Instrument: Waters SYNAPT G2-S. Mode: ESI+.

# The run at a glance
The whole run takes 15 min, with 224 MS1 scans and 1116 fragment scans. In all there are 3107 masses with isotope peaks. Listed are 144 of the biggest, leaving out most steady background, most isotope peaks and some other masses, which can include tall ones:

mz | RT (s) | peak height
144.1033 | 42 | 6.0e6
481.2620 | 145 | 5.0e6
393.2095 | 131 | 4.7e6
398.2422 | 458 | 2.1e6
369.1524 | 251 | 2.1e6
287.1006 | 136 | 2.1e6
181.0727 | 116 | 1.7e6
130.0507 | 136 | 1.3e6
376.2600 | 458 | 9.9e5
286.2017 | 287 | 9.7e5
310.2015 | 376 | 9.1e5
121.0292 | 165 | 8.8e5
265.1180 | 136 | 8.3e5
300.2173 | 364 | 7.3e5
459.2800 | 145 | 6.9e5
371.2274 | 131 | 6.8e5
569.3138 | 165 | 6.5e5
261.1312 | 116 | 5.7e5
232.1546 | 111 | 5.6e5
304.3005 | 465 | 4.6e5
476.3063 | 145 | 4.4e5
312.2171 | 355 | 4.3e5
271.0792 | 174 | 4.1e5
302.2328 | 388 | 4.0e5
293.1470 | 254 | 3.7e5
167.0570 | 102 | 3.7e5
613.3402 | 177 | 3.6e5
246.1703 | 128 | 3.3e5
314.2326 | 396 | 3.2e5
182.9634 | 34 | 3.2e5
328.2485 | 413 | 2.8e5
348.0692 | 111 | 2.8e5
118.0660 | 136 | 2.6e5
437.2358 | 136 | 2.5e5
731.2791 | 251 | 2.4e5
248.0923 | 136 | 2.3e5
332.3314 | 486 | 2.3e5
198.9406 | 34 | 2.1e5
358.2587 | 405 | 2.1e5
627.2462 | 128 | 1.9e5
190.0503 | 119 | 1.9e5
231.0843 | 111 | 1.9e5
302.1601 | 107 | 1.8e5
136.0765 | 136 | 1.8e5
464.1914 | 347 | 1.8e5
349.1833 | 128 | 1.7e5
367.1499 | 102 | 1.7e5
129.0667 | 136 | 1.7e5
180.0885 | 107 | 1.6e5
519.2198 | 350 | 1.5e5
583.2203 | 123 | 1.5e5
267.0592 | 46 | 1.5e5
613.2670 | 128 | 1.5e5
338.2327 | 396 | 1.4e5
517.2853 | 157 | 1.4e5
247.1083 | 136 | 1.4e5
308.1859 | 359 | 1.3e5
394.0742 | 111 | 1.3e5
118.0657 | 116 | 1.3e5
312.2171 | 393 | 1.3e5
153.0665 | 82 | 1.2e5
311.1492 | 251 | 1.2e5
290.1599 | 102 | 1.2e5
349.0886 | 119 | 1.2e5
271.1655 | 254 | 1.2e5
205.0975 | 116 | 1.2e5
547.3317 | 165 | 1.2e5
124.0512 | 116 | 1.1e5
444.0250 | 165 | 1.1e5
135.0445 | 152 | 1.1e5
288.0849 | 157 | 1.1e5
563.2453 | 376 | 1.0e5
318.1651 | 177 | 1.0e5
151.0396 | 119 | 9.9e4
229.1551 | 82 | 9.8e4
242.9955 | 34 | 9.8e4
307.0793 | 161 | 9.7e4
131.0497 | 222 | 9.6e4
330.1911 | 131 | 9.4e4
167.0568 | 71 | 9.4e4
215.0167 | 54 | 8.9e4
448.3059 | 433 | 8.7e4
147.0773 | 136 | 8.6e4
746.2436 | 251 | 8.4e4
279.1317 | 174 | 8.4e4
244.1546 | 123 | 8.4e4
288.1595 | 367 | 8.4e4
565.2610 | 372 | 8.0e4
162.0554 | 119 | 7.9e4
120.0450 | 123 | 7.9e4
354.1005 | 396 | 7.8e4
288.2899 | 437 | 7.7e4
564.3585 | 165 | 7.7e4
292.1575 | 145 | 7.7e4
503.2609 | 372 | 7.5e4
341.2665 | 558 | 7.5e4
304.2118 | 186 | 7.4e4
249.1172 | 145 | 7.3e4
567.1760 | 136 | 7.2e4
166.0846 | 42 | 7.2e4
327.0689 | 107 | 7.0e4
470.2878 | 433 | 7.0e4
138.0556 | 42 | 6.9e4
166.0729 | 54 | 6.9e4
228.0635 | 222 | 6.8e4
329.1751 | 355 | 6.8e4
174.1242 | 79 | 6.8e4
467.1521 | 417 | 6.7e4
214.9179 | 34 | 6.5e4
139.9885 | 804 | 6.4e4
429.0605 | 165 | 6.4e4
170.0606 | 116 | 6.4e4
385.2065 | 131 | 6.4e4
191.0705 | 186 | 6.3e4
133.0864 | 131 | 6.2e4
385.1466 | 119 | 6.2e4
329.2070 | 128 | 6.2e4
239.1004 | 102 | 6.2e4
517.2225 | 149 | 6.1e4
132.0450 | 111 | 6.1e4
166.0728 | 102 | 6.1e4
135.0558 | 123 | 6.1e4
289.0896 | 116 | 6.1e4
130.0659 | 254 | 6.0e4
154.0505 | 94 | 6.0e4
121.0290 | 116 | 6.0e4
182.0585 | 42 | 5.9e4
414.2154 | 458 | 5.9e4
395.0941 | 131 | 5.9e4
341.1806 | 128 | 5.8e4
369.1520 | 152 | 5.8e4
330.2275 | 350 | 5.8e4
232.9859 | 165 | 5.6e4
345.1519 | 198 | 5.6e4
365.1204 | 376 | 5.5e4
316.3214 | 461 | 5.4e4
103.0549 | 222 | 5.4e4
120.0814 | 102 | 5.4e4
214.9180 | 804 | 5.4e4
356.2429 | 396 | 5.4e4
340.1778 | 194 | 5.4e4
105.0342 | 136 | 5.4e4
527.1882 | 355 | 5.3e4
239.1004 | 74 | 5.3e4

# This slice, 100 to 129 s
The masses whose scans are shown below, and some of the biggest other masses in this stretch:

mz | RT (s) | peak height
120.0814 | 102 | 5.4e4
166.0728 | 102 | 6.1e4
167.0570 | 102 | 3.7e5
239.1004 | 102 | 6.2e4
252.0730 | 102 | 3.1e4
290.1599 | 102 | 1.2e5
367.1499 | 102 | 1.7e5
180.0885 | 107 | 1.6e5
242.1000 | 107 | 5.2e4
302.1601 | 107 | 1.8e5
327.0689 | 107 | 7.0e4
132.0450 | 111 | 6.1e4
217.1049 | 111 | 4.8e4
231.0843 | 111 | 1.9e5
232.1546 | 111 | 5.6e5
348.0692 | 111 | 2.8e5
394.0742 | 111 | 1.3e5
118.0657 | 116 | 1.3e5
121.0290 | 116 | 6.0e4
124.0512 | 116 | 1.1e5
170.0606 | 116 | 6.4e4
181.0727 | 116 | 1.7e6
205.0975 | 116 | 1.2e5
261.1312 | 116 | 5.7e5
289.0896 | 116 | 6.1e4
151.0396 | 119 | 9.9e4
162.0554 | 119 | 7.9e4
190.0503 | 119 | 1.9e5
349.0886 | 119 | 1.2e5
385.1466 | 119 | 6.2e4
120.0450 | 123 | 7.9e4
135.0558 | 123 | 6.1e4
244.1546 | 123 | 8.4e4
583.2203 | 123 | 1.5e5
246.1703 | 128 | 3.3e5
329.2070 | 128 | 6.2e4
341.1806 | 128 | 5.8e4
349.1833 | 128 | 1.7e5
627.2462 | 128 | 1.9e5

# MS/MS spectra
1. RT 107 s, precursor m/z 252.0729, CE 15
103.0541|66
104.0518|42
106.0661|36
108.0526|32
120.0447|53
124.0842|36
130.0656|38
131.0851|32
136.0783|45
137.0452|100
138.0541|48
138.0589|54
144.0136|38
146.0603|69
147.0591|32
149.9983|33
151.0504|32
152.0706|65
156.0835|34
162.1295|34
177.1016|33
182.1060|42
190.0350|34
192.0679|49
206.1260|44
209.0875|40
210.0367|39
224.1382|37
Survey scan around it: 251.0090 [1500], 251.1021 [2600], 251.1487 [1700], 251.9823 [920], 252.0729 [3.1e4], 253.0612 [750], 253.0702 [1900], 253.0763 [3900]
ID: The ion is C9H10N5O4+. A better scan would help confirm this.

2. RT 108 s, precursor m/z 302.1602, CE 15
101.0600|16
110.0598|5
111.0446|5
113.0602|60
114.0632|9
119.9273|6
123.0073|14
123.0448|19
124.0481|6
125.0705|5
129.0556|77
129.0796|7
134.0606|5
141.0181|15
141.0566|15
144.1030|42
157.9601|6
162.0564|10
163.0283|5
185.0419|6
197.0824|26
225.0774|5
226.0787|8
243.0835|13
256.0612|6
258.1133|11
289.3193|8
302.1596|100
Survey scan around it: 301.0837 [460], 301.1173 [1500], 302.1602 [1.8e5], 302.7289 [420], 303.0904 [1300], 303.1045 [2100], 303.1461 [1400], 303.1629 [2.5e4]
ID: Tentative composition C14H24NO6+. (p = 0.85).
Annotated peaks:
- 302.1596 = C14H24NO6+ (precursor)
- 225.0774 = C11H13O5+
- 197.0824 = C10H13O4+ (C4H11NO2 lost)
- 162.0564 = C9H8NO2+
- 144.1030 = C7H14NO2+ (C7H10O4 lost)
- 141.0181 = C6H5O4+ (C8H19NO2 lost)
- 134.0606 = C8H8NO+
- 129.0556 = C6H9O3+ (C8H15NO3 lost)
- 123.0448 = C7H7O2+ (C7H17NO4 lost)
- 113.0602 = C6H9O2+ (C8H15NO4 lost)
- 111.0446 = C6H7O2+ (C8H17NO4 lost)
- 110.0598 = C6H8NO+ (C8H16O5 lost)
- 101.0600 = C5H9O2+

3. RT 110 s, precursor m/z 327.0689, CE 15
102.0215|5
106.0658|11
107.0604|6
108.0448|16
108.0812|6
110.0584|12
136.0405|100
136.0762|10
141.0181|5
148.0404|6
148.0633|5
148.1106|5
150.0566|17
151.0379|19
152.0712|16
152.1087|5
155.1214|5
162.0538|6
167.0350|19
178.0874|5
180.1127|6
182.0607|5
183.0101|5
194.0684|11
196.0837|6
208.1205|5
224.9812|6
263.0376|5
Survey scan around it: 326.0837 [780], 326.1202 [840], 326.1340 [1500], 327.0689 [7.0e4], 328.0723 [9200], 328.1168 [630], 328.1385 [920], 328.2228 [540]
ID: Tentative composition C12H16NaO9+. The call may need more than this one scan. Much of the strong signal is not assigned to this ion.

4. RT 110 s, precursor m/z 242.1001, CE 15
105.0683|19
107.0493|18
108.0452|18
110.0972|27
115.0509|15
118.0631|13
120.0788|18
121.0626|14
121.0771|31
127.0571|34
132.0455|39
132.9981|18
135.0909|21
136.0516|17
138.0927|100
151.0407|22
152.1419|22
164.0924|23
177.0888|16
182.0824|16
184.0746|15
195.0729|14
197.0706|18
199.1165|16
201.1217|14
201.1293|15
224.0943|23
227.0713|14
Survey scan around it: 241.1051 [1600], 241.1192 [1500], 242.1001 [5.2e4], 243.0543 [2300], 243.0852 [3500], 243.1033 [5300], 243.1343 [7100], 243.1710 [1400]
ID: Tentatively pantothenic acid, CC(C)(CO)C(O)C(=O)NCCC(=O)O (C9H17NO5, [M+Na]+). Another ion of the same compound would help confirm this. (p = 0.69).
Annotated peaks:
- 182.0824 = C9H12NO3+
- 164.0924 = C6H14NO4+ (C3H3NaO lost)
- 138.0927 = C8H12NO+
- 132.0455 = C8H6NO+
- 121.0626 = C6H10NaO+ (C3H7NO4 lost)
- 120.0788 = C6H11NNa+ (C3H6O5 lost)
- 118.0631 = C6H9NNa+ (C3H8O5 lost)
- 110.0972 = C7H12N+ (C2H5NaO5 lost)
- 108.0452 = C6H6NO+
- 107.0493 = C7H7O+

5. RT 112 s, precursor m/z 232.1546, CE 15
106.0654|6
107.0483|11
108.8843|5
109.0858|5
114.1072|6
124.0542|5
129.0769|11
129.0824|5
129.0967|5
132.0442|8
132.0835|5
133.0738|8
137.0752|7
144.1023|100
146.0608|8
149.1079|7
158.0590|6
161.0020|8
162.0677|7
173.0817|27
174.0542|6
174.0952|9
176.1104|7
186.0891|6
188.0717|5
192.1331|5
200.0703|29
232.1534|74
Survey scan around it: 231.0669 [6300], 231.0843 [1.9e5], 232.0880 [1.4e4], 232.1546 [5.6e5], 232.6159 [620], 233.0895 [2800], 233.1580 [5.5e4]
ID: Tentative composition C11H22NO4+. (p = 0.69).
Annotated peaks:
- 232.1534 = C11H22NO4+ (precursor)
- 173.0817 = C8H13O4+ (C3H9N lost)
- 144.1023 = C7H14NO2+ (C4H8O2 lost)
- 107.0483 = C7H7O+
- 106.0654 = C7H8N+

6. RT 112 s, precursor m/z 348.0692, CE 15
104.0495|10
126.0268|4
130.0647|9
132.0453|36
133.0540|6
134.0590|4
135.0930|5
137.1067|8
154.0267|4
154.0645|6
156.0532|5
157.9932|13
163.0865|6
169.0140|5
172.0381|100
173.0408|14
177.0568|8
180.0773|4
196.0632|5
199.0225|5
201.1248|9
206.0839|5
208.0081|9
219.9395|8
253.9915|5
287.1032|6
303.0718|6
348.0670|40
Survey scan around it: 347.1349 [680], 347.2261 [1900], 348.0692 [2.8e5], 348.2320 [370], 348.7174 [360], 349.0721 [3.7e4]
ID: Ion C14H15NNaO8+, likely [M+Na]+ of C14H15NO8; structure open. A better scan would help confirm this. (p = 0.72).
Annotated peaks:
- 348.0670 = C14H15NNaO8+ (precursor)
- 180.0773 = C11H11NNa+ (C3H4O8 lost)
- 172.0381 = C8H7NNaO2+ (C6H8O6 lost)
- 169.0140 = C7H5O5+ (C7H10NNaO3 lost)
- 154.0645 = C11H8N+ (C3H7NaO8 lost)
- 154.0267 = C8H5NNaO+ (C6H10O7 lost)
- 132.0453 = C8H6NO+
- 130.0647 = C9H8N+
- 104.0495 = C7H6N+

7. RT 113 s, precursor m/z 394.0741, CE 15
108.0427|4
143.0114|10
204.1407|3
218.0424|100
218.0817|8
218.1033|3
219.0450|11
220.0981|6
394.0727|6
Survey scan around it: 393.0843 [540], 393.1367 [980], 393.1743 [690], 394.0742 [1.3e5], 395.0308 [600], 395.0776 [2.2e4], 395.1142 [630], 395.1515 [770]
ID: Ion C15H17NNaO10+, likely [M+Na]+ of C15H17NO10; structure open. A better scan would help confirm this. (p = 0.92).
Annotated peaks:
- 394.0727 = C15H17NNaO10+ (precursor)
- 220.0981 = C12H14NO3+ (C3H3NaO7 lost)
- 218.0817 = C12H12NO3+ (C3H5NaO7 lost)
- 218.0424 = C9H9NNaO4+ (C6H8O6 lost)
- 143.0114 = C7H4NaO2+
Chance of each structure for C15H17NO10 [M+Na]+:
- 0.18 O=C(O)CNC(=O)c1ccccc1OC1OC(C(=O)O)C(O)C(O)C1O
- 0.03 salicyluric beta-glucuronide, O=C(CNC(=O)c1ccccc1O)OC1OC(C(=O)O)C(O)C(O)C1O
- 0.79 other

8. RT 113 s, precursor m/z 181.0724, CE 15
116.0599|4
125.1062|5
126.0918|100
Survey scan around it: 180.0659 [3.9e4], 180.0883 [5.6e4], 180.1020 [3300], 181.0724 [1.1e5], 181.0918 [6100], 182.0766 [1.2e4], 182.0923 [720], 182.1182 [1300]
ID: The ion is C7H9N4O2+. A better scan would help confirm this. Much of the strong signal is not assigned to this ion.

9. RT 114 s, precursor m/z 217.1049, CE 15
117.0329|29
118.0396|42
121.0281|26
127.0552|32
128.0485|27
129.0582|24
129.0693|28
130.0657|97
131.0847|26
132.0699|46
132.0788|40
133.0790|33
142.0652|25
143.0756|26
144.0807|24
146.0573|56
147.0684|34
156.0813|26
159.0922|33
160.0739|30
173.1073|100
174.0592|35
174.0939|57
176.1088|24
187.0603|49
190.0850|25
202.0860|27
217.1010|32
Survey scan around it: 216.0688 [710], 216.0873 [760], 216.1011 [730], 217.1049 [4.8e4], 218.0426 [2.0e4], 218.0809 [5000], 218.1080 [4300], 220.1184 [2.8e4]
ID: Fragments with one fitting formula: 127.0552 C10H7+.

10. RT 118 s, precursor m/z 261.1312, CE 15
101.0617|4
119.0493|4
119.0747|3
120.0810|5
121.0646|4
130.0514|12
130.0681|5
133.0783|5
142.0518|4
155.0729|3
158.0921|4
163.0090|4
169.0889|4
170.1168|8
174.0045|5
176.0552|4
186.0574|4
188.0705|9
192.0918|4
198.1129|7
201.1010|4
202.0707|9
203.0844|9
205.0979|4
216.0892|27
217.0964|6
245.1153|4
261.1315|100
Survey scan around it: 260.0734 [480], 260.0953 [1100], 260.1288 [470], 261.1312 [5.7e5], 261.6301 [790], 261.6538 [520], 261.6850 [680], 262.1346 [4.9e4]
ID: Fragments with one fitting formula: 120.0810 C8H10N+. Commonly read as 120.0810 (phenylalanine immonium), though other structures fit.

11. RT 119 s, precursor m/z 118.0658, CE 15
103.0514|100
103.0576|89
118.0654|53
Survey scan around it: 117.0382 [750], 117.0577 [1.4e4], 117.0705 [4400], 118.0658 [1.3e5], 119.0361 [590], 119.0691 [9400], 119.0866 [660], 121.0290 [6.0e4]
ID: The ion is C8H8N+. Possibly formed in the source. Much of the strong signal is not assigned to this ion.

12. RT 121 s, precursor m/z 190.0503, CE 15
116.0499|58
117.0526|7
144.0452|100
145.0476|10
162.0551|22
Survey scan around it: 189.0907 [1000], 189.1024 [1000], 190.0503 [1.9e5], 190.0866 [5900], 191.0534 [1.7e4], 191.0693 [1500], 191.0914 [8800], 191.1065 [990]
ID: [M+H]+ of C10H7NO3, probably Kynurenic acid, O=C(O)c1cc(=O)c2ccccc2[nH]1. (p = 0.89).
Annotated peaks:
- 162.0551 = C9H8NO2+ (CO lost)
- 144.0452 = C9H6NO+ (CH2O2 lost)
- 116.0499 = C8H6N+ (C2H2O3 lost)
Chance of each structure for C10H7NO3 [M+H]+:
- 0.89 Kynurenic acid, O=C(O)c1cc(=O)c2ccccc2[nH]1
- 0.11 other

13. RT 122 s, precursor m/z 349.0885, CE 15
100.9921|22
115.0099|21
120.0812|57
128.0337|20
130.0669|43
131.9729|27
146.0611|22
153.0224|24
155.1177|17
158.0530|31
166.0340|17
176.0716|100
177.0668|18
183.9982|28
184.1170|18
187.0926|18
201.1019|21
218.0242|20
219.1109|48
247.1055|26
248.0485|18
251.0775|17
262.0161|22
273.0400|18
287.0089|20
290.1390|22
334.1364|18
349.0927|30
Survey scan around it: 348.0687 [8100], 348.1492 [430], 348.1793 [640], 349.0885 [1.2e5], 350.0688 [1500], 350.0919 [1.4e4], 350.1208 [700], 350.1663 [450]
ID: Ion C16H17N2O5S+, likely [M+H]+ of C16H16N2O5S; structure open. A better scan would help confirm this. (p = 0.77).
Annotated peaks:
- 262.0161 = C12H8NO4S+ (C4H9NO lost)
- 201.1019 = C12H13N2O+ (C4H4O4S lost)
- 177.0668 = C9H9N2O2+ (C7H8O3S lost)
- 176.0716 = C10H10NO2+ (C6H7NO3S lost)
- 153.0224 = C4H9O4S+ (C12H8N2O lost)
- 146.0611 = C9H8NO+
- 128.0337 = C5H6NO3+
- 120.0812 = C8H10N+

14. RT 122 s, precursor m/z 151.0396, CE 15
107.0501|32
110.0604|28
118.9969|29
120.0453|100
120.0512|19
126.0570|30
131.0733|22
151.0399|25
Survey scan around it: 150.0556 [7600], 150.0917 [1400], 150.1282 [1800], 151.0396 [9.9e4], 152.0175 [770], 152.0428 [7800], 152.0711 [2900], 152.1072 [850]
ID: Tentative composition C8H7O3+. A better scan would help confirm this. Much of the strong signal is not assigned to this ion.

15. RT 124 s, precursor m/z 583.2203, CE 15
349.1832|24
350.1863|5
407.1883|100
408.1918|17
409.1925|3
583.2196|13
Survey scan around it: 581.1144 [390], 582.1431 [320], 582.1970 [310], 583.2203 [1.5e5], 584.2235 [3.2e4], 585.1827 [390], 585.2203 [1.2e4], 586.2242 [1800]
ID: Tentative formulas, best first: C28H39O11S+, score 0.14. Precursor loses C6H8O6 to 407.1883.

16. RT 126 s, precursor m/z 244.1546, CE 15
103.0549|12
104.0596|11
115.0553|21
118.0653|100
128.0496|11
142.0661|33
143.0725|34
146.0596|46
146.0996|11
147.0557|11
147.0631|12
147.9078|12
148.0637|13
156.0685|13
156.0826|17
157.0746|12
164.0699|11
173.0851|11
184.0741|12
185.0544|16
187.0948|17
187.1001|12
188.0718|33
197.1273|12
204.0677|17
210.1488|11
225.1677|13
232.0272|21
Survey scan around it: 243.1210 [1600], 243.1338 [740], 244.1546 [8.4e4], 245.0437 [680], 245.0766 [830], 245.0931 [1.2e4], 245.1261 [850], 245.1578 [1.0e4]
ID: Tentative composition C12H22NO4+. A better scan would help confirm this. (p = 0.82).
Annotated peaks:
- 164.0699 = C9H10NO2+
- 146.0596 = C9H8NO+
- 142.0661 = C10H8N+
- 128.0496 = C9H6N+
- 118.0653 = C8H8N+
- 115.0553 = C9H7+
- 103.0549 = C8H7+

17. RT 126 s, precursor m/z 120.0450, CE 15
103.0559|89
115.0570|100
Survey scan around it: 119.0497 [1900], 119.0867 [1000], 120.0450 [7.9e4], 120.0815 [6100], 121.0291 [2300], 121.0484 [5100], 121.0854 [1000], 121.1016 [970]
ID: Tentative composition C7H6NO+. Possibly formed in the source. Much of the strong signal is not assigned to this ion.

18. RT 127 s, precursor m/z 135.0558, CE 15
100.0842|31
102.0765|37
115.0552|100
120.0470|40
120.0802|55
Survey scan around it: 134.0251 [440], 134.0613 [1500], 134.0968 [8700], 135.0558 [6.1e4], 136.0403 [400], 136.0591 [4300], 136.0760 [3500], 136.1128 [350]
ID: Tentative composition C7H7N2O+. A better scan would help confirm this. Much of the strong signal is not assigned to this ion.

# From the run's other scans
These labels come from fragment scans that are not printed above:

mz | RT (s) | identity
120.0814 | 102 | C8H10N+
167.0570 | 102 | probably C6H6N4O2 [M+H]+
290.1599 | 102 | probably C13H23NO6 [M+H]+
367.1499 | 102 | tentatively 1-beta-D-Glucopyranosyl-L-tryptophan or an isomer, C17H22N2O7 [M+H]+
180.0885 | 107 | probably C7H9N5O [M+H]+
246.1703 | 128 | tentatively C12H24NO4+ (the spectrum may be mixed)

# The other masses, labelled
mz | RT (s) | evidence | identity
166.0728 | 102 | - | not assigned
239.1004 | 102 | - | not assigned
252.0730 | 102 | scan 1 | probably C9H10N5O4+
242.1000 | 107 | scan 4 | tentatively pantothenic acid, C9H17NO5 [M+Na]+
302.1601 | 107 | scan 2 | tentatively C14H24NO6+
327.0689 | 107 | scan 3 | tentatively C12H16NaO9+ (the spectrum may be mixed)
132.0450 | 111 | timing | probably an in-source fragment of the molecule that gives 242.1000 (tentatively pantothenic acid)
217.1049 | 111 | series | probably an ethoxylated polymer, in a series 44.026 Da apart in neutral mass
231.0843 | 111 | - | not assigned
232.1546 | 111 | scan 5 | tentatively C11H22NO4+
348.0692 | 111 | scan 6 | probably C14H15NO8 [M+Na]+
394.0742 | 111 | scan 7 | probably C15H17NO10 [M+Na]+
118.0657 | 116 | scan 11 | probably C8H8N+ (the spectrum may be mixed)
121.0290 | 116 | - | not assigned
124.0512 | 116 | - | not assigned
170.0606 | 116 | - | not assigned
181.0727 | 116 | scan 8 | probably C7H9N4O2+ (the spectrum may be mixed)
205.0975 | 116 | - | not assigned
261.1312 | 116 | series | probably an ethoxylated polymer, in a series 44.026 Da apart in neutral mass
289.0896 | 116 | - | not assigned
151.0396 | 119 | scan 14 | tentatively C8H7O3+ (the spectrum may be mixed)
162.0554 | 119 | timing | probably an in-source fragment of the molecule that gives 190.0503 (likely Kynurenic acid)
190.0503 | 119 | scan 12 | likely Kynurenic acid, C10H7NO3 [M+H]+
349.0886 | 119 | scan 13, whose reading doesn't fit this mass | not assigned
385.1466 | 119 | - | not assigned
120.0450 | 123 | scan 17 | tentatively C7H6NO+ (the spectrum may be mixed)
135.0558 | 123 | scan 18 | tentatively C7H7N2O+ (the spectrum may be mixed)
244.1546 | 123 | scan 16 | tentatively C12H22NO4+
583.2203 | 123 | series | probably an ethoxylated polymer, in a series 44.026 Da apart in neutral mass
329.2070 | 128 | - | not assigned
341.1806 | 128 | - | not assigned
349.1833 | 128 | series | probably an ethoxylated polymer, in a series 44.026 Da apart in neutral mass
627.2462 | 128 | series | probably an ethoxylated polymer, in a series 44.026 Da apart in neutral mass

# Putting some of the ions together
- At 107 s, 2 masses probably come from one molecule, tentatively pantothenic acid (C9H17NO5): 242.1000 [M+Na]+ and 132.0450 fragment.
- At 119 s, 2 masses probably come from one molecule, likely Kynurenic acid (C10H7NO3): 190.0503 [M+H]+ and 162.0554 fragment.